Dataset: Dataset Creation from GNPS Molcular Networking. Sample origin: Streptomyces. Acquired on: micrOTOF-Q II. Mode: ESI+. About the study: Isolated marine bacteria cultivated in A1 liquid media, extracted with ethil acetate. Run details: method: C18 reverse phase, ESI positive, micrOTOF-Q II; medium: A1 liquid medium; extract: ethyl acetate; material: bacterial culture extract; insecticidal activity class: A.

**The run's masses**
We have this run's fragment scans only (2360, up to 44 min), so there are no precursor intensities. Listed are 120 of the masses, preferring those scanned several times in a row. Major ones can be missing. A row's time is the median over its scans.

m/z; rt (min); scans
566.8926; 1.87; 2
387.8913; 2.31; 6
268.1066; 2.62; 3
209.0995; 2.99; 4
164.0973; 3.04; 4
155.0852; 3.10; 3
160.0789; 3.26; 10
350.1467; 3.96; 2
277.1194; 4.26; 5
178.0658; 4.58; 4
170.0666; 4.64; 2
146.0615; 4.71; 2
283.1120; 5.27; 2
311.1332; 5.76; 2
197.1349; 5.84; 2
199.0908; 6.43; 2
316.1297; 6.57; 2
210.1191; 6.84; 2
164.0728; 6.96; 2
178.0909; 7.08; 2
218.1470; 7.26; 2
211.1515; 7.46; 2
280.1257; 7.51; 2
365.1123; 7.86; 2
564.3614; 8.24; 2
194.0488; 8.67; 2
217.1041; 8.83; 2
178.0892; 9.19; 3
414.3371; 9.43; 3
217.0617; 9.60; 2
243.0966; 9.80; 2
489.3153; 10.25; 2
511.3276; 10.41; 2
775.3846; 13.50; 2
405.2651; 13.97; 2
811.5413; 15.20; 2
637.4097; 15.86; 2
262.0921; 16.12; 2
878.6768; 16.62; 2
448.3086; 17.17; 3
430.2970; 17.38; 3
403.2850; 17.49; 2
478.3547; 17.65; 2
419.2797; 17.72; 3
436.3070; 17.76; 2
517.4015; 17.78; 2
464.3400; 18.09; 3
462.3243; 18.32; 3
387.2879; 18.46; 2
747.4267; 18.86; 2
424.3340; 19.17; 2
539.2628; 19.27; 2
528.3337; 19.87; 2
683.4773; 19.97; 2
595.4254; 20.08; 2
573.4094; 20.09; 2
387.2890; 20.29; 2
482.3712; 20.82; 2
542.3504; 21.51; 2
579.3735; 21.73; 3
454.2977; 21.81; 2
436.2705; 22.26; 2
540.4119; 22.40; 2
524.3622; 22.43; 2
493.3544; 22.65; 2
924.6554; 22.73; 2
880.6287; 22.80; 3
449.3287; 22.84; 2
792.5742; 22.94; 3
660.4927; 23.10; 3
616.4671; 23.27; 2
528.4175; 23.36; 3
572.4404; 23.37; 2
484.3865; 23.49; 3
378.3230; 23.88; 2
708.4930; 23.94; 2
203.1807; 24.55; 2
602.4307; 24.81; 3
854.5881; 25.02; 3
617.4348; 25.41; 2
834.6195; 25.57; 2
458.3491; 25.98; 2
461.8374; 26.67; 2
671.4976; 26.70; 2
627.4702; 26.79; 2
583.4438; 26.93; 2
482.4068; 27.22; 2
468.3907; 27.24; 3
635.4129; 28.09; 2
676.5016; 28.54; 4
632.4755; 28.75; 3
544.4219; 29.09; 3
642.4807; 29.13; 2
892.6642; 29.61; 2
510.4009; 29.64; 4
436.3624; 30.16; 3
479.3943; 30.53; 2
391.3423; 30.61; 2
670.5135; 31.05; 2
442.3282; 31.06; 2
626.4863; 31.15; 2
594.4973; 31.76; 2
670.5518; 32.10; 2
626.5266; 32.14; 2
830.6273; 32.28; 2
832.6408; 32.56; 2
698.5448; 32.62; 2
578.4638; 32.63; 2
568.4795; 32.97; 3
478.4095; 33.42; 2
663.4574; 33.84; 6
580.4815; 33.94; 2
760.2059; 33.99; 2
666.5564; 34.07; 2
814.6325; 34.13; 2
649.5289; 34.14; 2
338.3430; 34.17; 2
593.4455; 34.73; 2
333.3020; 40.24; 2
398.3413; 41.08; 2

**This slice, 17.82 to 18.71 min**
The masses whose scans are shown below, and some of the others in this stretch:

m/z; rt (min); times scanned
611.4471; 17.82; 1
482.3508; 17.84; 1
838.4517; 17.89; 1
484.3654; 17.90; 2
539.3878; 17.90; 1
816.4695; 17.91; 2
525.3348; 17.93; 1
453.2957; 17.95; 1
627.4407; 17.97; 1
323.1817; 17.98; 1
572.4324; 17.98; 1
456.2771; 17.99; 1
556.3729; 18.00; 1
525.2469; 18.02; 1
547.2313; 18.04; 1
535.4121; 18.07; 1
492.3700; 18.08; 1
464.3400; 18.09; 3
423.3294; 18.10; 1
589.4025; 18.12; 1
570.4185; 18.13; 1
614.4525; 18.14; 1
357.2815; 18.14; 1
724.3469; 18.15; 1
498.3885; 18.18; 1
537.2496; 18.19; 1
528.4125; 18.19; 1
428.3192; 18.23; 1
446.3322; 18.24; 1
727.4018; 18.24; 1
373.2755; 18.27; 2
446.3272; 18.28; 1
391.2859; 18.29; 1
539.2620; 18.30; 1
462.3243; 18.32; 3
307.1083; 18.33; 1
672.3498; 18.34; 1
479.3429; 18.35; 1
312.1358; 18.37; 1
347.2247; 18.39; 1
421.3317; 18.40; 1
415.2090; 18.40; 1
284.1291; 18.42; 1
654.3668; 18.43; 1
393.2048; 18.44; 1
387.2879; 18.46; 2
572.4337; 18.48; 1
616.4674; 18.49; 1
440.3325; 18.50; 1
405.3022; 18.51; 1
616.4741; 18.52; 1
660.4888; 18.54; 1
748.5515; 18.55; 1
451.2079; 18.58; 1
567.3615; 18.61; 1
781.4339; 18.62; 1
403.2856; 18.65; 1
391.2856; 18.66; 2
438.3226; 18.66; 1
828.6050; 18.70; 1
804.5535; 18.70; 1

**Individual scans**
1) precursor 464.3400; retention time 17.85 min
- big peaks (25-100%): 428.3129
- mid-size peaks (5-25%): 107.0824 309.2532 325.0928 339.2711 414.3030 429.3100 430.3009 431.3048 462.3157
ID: C27H46NO5+; most likely C27H45NO5 as [M+H]+. No structure assigned. Estimated probability 0.82.
Fragment ions: 428.3129 C27H42NO3+ (loss of 2 H2O); 414.3030 C26H40NO3+

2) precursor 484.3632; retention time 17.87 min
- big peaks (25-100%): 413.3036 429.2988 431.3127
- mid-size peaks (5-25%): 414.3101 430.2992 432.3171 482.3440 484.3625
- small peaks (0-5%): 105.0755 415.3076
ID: C27H50NO6+; most likely C27H46O6 as [M+NH4]+. No structure assigned. Estimated probability 0.88.
Ranked candidates for C27H46O6 [M+NH4]+: 0.29 CC(CCC(O)C(C)C(=O)O)C1CCC2C3C(O)CC4CC(O)CCC4(C)C3CC(O)C12C; 0.09 CC(CCCC(C)(O)C(=O)O)C1CCC2C3C(O)CC4CC(O)CCC4(C)C3CC(O)C12C; 0.08 CC(CC(O)CC(C)C1CCC2C3C(O)CC4CC(O)CCC4(C)C3CC(O)C12C)C(=O)O; 0.07 CC(CCCC(C)C1CCC2C3C(O)C(O)C4CC(O)CCC4(C)C3CC(O)C12C)C(=O)O; 0.05 CC(CCCC(CO)C(=O)O)C1CCC2C3C(O)CC4CC(O)CCC4(C)C3CC(O)C12C; 0.42 other
Fragment ions: 484.3625 C27H50NO6+ (precursor); 431.3127 C27H43O4+ (loss of 2 H2O + NH3); 413.3036 C27H41O3+

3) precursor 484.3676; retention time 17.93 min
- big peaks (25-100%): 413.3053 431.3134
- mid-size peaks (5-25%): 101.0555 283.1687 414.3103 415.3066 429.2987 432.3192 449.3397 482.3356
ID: C27H50NO6+; most likely C27H46O6 as [M+NH4]+. No structure assigned. Estimated probability 0.88.
Ranked candidates for C27H46O6 [M+NH4]+: 0.29 CC(CCC(O)C(C)C(=O)O)C1CCC2C3C(O)CC4CC(O)CCC4(C)C3CC(O)C12C; 0.09 CC(CCCC(C)(O)C(=O)O)C1CCC2C3C(O)CC4CC(O)CCC4(C)C3CC(O)C12C; 0.08 CC(CC(O)CC(C)C1CCC2C3C(O)CC4CC(O)CCC4(C)C3CC(O)C12C)C(=O)O; 0.07 CC(CCCC(C)C1CCC2C3C(O)C(O)C4CC(O)CCC4(C)C3CC(O)C12C)C(=O)O; 0.05 CC(CCCC(CO)C(=O)O)C1CCC2C3C(O)CC4CC(O)CCC4(C)C3CC(O)C12C; 0.42 other
Fragment ions: 431.3134 C27H43O4+ (loss of 2 H2O + NH3); 413.3053 C27H41O3+

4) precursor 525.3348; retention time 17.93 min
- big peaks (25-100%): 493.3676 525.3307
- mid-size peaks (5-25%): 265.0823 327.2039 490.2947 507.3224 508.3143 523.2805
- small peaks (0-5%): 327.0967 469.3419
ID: Neutral losses: H2O to 507.3224, H2O + NH3 to 490.2947.

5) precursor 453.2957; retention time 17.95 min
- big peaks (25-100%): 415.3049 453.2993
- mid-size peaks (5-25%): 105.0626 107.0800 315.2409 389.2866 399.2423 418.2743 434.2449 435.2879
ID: Unassigned.

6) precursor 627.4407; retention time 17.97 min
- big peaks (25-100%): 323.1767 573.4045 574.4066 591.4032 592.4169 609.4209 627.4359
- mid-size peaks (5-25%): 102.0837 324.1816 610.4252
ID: Tentative composition C37H59N2O6+. Estimated probability 0.59.
Fragment ions: 627.4359 C37H59N2O6+ (precursor); 609.4209 C37H57N2O5+ (loss of H2O); 574.4066 C34H56NO6+ (loss of C3H3N); 573.4045 C37H53N2O3+ (loss of 3 H2O)

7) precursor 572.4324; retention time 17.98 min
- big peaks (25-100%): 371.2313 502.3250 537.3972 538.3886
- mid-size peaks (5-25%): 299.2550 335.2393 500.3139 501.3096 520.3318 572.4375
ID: Tentative composition C35H58NO5+. Much of the strong signal is not assigned to this ion.

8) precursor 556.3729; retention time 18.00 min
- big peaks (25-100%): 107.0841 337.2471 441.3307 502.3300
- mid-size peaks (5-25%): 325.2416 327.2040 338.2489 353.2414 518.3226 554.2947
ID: Ranked ion formulas (unconfirmed): C32H50N3O5+, score 0.24.

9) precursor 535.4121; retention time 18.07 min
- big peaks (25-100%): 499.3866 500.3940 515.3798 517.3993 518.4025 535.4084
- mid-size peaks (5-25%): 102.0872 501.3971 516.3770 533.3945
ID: C31H55N2O5+; most likely C31H54N2O5 as [M+H]+. No structure assigned. Estimated probability 0.89.
Ranked candidates for C31H54N2O5 [M+H]+: 0.06 CC(=O)N(O)CCCCCNC(=O)CCC(C)C1CCC2C3C(O)CC4CC(O)CCC4(C)C3CCC12C (in silico); 0.05 CC(=O)N(O)CCCCCNC(=O)CCC(C)C1CCC2C3CCC4CC(O)CCC4(C)C3CC(O)C12C (in silico); 0.89 other
Fragment ions: 535.4084 C31H55N2O5+ (precursor); 517.3993 C31H53N2O4+ (loss of H2O); 499.3866 C31H51N2O3+ (loss of 2 H2O)

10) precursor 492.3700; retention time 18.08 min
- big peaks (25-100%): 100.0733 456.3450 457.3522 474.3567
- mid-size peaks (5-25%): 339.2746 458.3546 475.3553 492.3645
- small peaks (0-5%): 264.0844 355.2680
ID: C29H50NO5+; most likely C29H49NO5 as [M+H]+. No structure assigned. Estimated probability 0.85.
Ranked candidates for C29H49NO5 [M+H]+: 0.06 CC(CCC(=O)NCCCCC(=O)O)C1CCC2C3CC(O)C4CC(O)CCC4(C)C3CCC12C (in silico); 0.04 Val-UDCA, CC(C)C(NC(=O)CCC(C)C1CCC2C3C(O)CC4CC(O)CCC4(C)C3CCC12C)C(=O)O; 0.90 other
Fragment ions: 492.3645 C29H50NO5+ (precursor); 474.3567 C29H48NO4+ (loss of H2O); 456.3450 C29H46NO3+ (loss of 2 H2O)

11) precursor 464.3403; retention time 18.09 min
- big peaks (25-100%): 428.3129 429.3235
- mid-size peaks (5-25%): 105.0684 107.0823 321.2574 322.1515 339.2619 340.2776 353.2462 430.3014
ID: C27H46NO5+; most likely C27H45NO5 as [M+H]+. No structure assigned. Estimated probability 0.77.
Ranked candidates for C27H45NO5 [M+H]+: 0.09 CNCC(=O)C1CC(O)CC2CC(O)C3C4CCC(C(C)CCC(=O)O)C4(C)CCC3C21C; 0.04 Sarcoursodeoxycholic acid, CC(CCC(=O)N(C)CC(=O)O)C1CCC2C3C(O)CC4CC(O)CCC4(C)C3CCC12C; 0.87 other
Fragment ions: 428.3129 C27H42NO3+ (loss of 2 H2O); 353.2462 C24H33O2+; 321.2574 C24H33+; 105.0684 C8H9+

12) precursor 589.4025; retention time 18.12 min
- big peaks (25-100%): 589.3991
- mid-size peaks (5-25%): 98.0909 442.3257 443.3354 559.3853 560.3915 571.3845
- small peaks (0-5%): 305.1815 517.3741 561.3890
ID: Neutral losses: H2O to 571.3845, CH2O to 559.3853, C6H10O4 to 443.3354.

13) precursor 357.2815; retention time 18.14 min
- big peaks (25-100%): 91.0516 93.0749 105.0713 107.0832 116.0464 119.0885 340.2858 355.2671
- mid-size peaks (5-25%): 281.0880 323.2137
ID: No confident match or formula.

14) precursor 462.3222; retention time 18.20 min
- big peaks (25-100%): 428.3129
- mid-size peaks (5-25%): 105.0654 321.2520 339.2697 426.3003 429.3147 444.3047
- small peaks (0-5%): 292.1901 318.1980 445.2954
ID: Tentative composition C27H44NO5+.

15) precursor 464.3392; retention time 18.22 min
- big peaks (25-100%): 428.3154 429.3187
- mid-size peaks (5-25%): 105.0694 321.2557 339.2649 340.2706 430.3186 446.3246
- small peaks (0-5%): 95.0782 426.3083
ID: [M+H]+ of C27H45NO5; probably CC(CCC(=O)NCCC(=O)O)C1CCC2C3CCC4CC(O)CCC4(C)C3CC(O)C12C or a near isomer. Estimated probability 0.74.
Fragment ions: 446.3246 C27H44NO4+ (loss of H2O); 428.3154 C27H42NO3+ (loss of 2 H2O); 339.2649 C24H35O+; 321.2557 C24H33+; 105.0694 C8H9+

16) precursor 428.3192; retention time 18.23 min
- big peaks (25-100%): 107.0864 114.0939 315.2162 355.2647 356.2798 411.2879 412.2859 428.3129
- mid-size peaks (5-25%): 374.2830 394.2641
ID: Ranked ion formulas (unconfirmed): C27H42NO3+, score 0.37. Neutral losses: NH3 to 411.2879, 3 H2O to 374.2830. Small ions: 107.0864 C8H11+.

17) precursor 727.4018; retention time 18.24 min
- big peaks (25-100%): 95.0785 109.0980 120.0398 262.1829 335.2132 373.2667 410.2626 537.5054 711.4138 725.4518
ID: Not annotated.

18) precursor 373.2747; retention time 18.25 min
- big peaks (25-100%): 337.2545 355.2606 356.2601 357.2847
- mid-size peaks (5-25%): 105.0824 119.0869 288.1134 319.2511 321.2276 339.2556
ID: Ion formula C24H37O3+; adduct and structure open.

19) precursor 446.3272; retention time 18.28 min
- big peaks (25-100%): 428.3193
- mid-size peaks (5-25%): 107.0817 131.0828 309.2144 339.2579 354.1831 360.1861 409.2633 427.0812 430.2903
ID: Tentative composition C27H44NO4+. Another ion of the same compound would help confirm this.

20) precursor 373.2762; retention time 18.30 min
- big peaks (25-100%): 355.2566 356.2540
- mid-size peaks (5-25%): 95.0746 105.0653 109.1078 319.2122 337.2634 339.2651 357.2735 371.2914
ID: Ion formula C24H37O3+; adduct and structure open. A better scan would help confirm this. Much of the strong signal is not assigned to this ion.

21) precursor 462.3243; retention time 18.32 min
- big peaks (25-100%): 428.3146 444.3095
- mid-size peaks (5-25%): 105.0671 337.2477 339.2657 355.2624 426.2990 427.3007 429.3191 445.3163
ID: Tentative composition C27H44NO5+. Estimated probability 0.71.
Fragment ions: 444.3095 C27H42NO4+ (loss of H2O); 426.2990 C27H40NO3+ (loss of 2 H2O); 355.2624 C24H35O2+; 339.2657 C24H35O+; 337.2477 C24H33O+

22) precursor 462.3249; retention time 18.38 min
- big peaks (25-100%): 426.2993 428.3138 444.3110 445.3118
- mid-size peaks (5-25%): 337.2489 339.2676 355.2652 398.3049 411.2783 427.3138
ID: Ion formula C27H44NO5+; adduct and structure open. Estimated probability 1.00. Likely class: Steroids and steroid derivatives.
Fragment ions: 444.3110 C27H42NO4+ (loss of H2O); 426.2993 C27H40NO3+ (loss of 2 H2O); 398.3049 C26H40NO2+ (loss of CH2O2 + H2O); 355.2652 C24H35O2+; 339.2676 C24H35O+; 337.2489 C24H33O+

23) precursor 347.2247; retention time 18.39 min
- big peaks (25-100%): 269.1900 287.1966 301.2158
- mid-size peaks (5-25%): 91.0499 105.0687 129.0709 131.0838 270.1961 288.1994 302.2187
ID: Tentative composition C21H31O4+. Estimated probability 0.83.
Fragment ions: 301.2158 C20H29O2+ (loss of CH2O2); 287.1966 C19H27O2+ (loss of C2H4O2); 269.1900 C19H25O+ (loss of C2H6O3); 131.0838 C10H11+; 129.0709 C10H9+; 105.0687 C8H9+

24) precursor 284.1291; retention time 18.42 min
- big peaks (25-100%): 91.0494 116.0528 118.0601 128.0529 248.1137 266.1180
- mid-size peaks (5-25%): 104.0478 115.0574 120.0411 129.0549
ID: Tentative composition C17H18NO3+. Much of the strong signal is not assigned to this ion.

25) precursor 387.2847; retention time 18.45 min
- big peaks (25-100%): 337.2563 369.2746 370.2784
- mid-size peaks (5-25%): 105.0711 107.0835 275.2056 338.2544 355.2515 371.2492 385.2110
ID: Ranked ion formulas (unconfirmed): C20H39N2O5+, score 0.57. The first would be C20H38N2O5 as [M+H]+. Assuming C20H39N2O5+: fragments: 371.2492 C19H35N2O5+, 369.2746 C20H37N2O4+, 107.0835 C8H11+, 105.0711 C8H9+.

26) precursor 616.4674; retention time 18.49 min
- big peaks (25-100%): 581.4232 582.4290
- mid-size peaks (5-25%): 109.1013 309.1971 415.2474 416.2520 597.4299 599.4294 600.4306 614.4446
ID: Neutral losses: H2O + NH3 to 581.4232. Small ions: 109.1013 C8H13+.

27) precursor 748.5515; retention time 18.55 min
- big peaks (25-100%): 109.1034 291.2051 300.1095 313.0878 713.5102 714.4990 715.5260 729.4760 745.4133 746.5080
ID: Neutral losses: H2O + NH3 to 713.5102.

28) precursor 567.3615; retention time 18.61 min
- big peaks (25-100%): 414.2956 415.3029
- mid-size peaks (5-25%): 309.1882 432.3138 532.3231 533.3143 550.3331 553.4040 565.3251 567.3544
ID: Ranked ion formulas (unconfirmed): C25H51N4O10+, score 0.21; C29H51N4O5S+, score 0.16. Neutral losses: H2O + NH3 to 532.3231.

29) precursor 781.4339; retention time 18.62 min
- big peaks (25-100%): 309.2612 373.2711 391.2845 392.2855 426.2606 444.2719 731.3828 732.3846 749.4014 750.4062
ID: Neutral losses: CH4O to 749.4014.

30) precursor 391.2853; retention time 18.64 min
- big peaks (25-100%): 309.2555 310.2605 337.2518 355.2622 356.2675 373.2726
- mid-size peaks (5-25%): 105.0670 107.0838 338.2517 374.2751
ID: [M+H]+ of 12-Ketolithocholic acid (C24H38O4); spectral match. CC(CCC(=O)O)C1CCC2C3CCC4CC(O)CCC4(C)C3CC(=O)C12C.
Fragment ions: 373.2726 C24H37O3+ (loss of H2O); 355.2622 C24H35O2+ (loss of 2 H2O); 337.2518 C24H33O+ (loss of 3 H2O); 309.2555 C23H33+

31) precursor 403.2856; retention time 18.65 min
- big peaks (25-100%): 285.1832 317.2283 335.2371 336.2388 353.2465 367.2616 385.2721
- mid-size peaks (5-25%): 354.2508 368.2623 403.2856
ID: Ion formula C25H39O4+; adduct and structure open. Estimated probability 0.99. Likely class: Steroids and steroid derivatives.
Fragment ions: 403.2856 C25H39O4+ (precursor); 385.2721 C25H37O3+ (loss of H2O); 367.2616 C25H35O2+ (loss of 2 H2O); 353.2465 C24H33O2+; 335.2371 C24H31O+; 317.2283 C24H29+; 285.1832 C19H25O2+

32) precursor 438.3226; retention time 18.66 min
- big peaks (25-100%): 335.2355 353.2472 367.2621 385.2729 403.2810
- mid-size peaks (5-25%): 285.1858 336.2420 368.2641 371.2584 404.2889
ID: C25H44NO5+; most likely C25H40O5 as [M+NH4]+. No structure assigned. Estimated probability 0.98.
Ranked candidates for C25H40O5 [M+NH4]+: 0.43 COC(=O)CCC(C)C1CCC2C3C(=O)CC4CC(O)CCC4(C)C3CC(O)C12C; 0.57 other
Fragment ions: 403.2810 C25H39O4+ (loss of H2O + NH3); 385.2729 C25H37O3+ (loss of 2 H2O + NH3); 371.2584 C24H35O3+; 367.2621 C25H35O2+; 353.2472 C24H33O2+; 335.2355 C24H31O+

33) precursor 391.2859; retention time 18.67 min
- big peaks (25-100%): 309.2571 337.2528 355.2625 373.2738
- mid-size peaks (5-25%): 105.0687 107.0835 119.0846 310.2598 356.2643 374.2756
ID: Formula C24H38O4, ion [M+H]+. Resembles 12-Ketolithocholic acid (O=C1CC2C(CCC3CC(O)CCC32C)C2CCC(C(C)CCC(=O)O)C12C) but not peak for peak; possibly an isomer.
Fragment ions: 373.2738 C24H37O3+ (loss of H2O); 355.2625 C24H35O2+ (loss of 2 H2O); 337.2528 C24H33O+ (loss of 3 H2O); 309.2571 C23H33+

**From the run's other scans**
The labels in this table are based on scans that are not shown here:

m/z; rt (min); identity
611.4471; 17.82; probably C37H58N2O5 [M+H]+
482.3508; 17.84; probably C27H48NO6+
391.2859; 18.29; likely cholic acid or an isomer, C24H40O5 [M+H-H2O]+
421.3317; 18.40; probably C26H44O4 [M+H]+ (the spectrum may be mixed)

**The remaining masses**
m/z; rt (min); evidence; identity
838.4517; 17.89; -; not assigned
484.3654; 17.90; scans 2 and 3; probably C27H46O6 [M+NH4]+
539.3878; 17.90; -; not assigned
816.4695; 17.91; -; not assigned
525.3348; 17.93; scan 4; not assigned
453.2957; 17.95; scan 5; not assigned
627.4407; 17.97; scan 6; tentatively C37H59N2O6+
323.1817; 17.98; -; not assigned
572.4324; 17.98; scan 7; tentatively C35H58NO5+ (the spectrum may be mixed)
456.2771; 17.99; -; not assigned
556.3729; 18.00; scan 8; not assigned
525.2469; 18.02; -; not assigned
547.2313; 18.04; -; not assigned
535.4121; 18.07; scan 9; probably C31H54N2O5 [M+H]+
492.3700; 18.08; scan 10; probably C29H49NO5 [M+H]+
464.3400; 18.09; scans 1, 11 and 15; likely CC(CCC(=O)NCCC(=O)O)C1CCC2C3CCC4CC(O)CCC4(C)C3CC(O)C12C or an isomer, C27H45NO5 [M+H]+
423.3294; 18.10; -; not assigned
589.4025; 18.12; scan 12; not assigned
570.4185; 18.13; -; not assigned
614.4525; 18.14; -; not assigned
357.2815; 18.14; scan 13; not assigned
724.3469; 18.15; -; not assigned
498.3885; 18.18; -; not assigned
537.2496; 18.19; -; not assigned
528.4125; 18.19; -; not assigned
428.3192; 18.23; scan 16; not assigned
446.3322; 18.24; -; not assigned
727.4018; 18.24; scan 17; not assigned
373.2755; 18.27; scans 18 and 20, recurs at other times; probably C24H37O3+ (perhaps background, or a peak's tail)
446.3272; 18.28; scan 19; tentatively C27H44NO4+
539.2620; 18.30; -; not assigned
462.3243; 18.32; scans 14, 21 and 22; tentatively C27H44NO5+
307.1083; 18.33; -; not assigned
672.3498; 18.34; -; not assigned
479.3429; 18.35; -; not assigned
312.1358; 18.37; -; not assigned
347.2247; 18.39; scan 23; tentatively C21H31O4+
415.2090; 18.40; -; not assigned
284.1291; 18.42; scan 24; tentatively C17H18NO3+ (the spectrum may be mixed)
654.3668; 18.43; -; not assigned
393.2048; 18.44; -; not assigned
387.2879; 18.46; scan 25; not assigned
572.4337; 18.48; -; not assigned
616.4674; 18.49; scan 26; not assigned
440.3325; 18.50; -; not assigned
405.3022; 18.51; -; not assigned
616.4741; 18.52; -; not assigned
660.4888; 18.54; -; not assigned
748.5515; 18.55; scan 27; not assigned
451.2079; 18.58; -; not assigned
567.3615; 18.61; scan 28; not assigned
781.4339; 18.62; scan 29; not assigned
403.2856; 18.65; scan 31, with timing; probably [M+H-H2O]+ of the molecule that gives 438.3226 (C25H40O5)
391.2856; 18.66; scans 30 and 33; putatively 12-Ketolithocholic acid, C24H38O4 [M+H]+
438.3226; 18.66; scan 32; probably C25H40O5 [M+NH4]+
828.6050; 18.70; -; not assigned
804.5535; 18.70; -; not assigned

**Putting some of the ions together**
- At 18.66 min, 2 masses probably come from one molecule, C25H40O5: 438.3226 [M+NH4]+ and 403.2856 [M+H-H2O]+.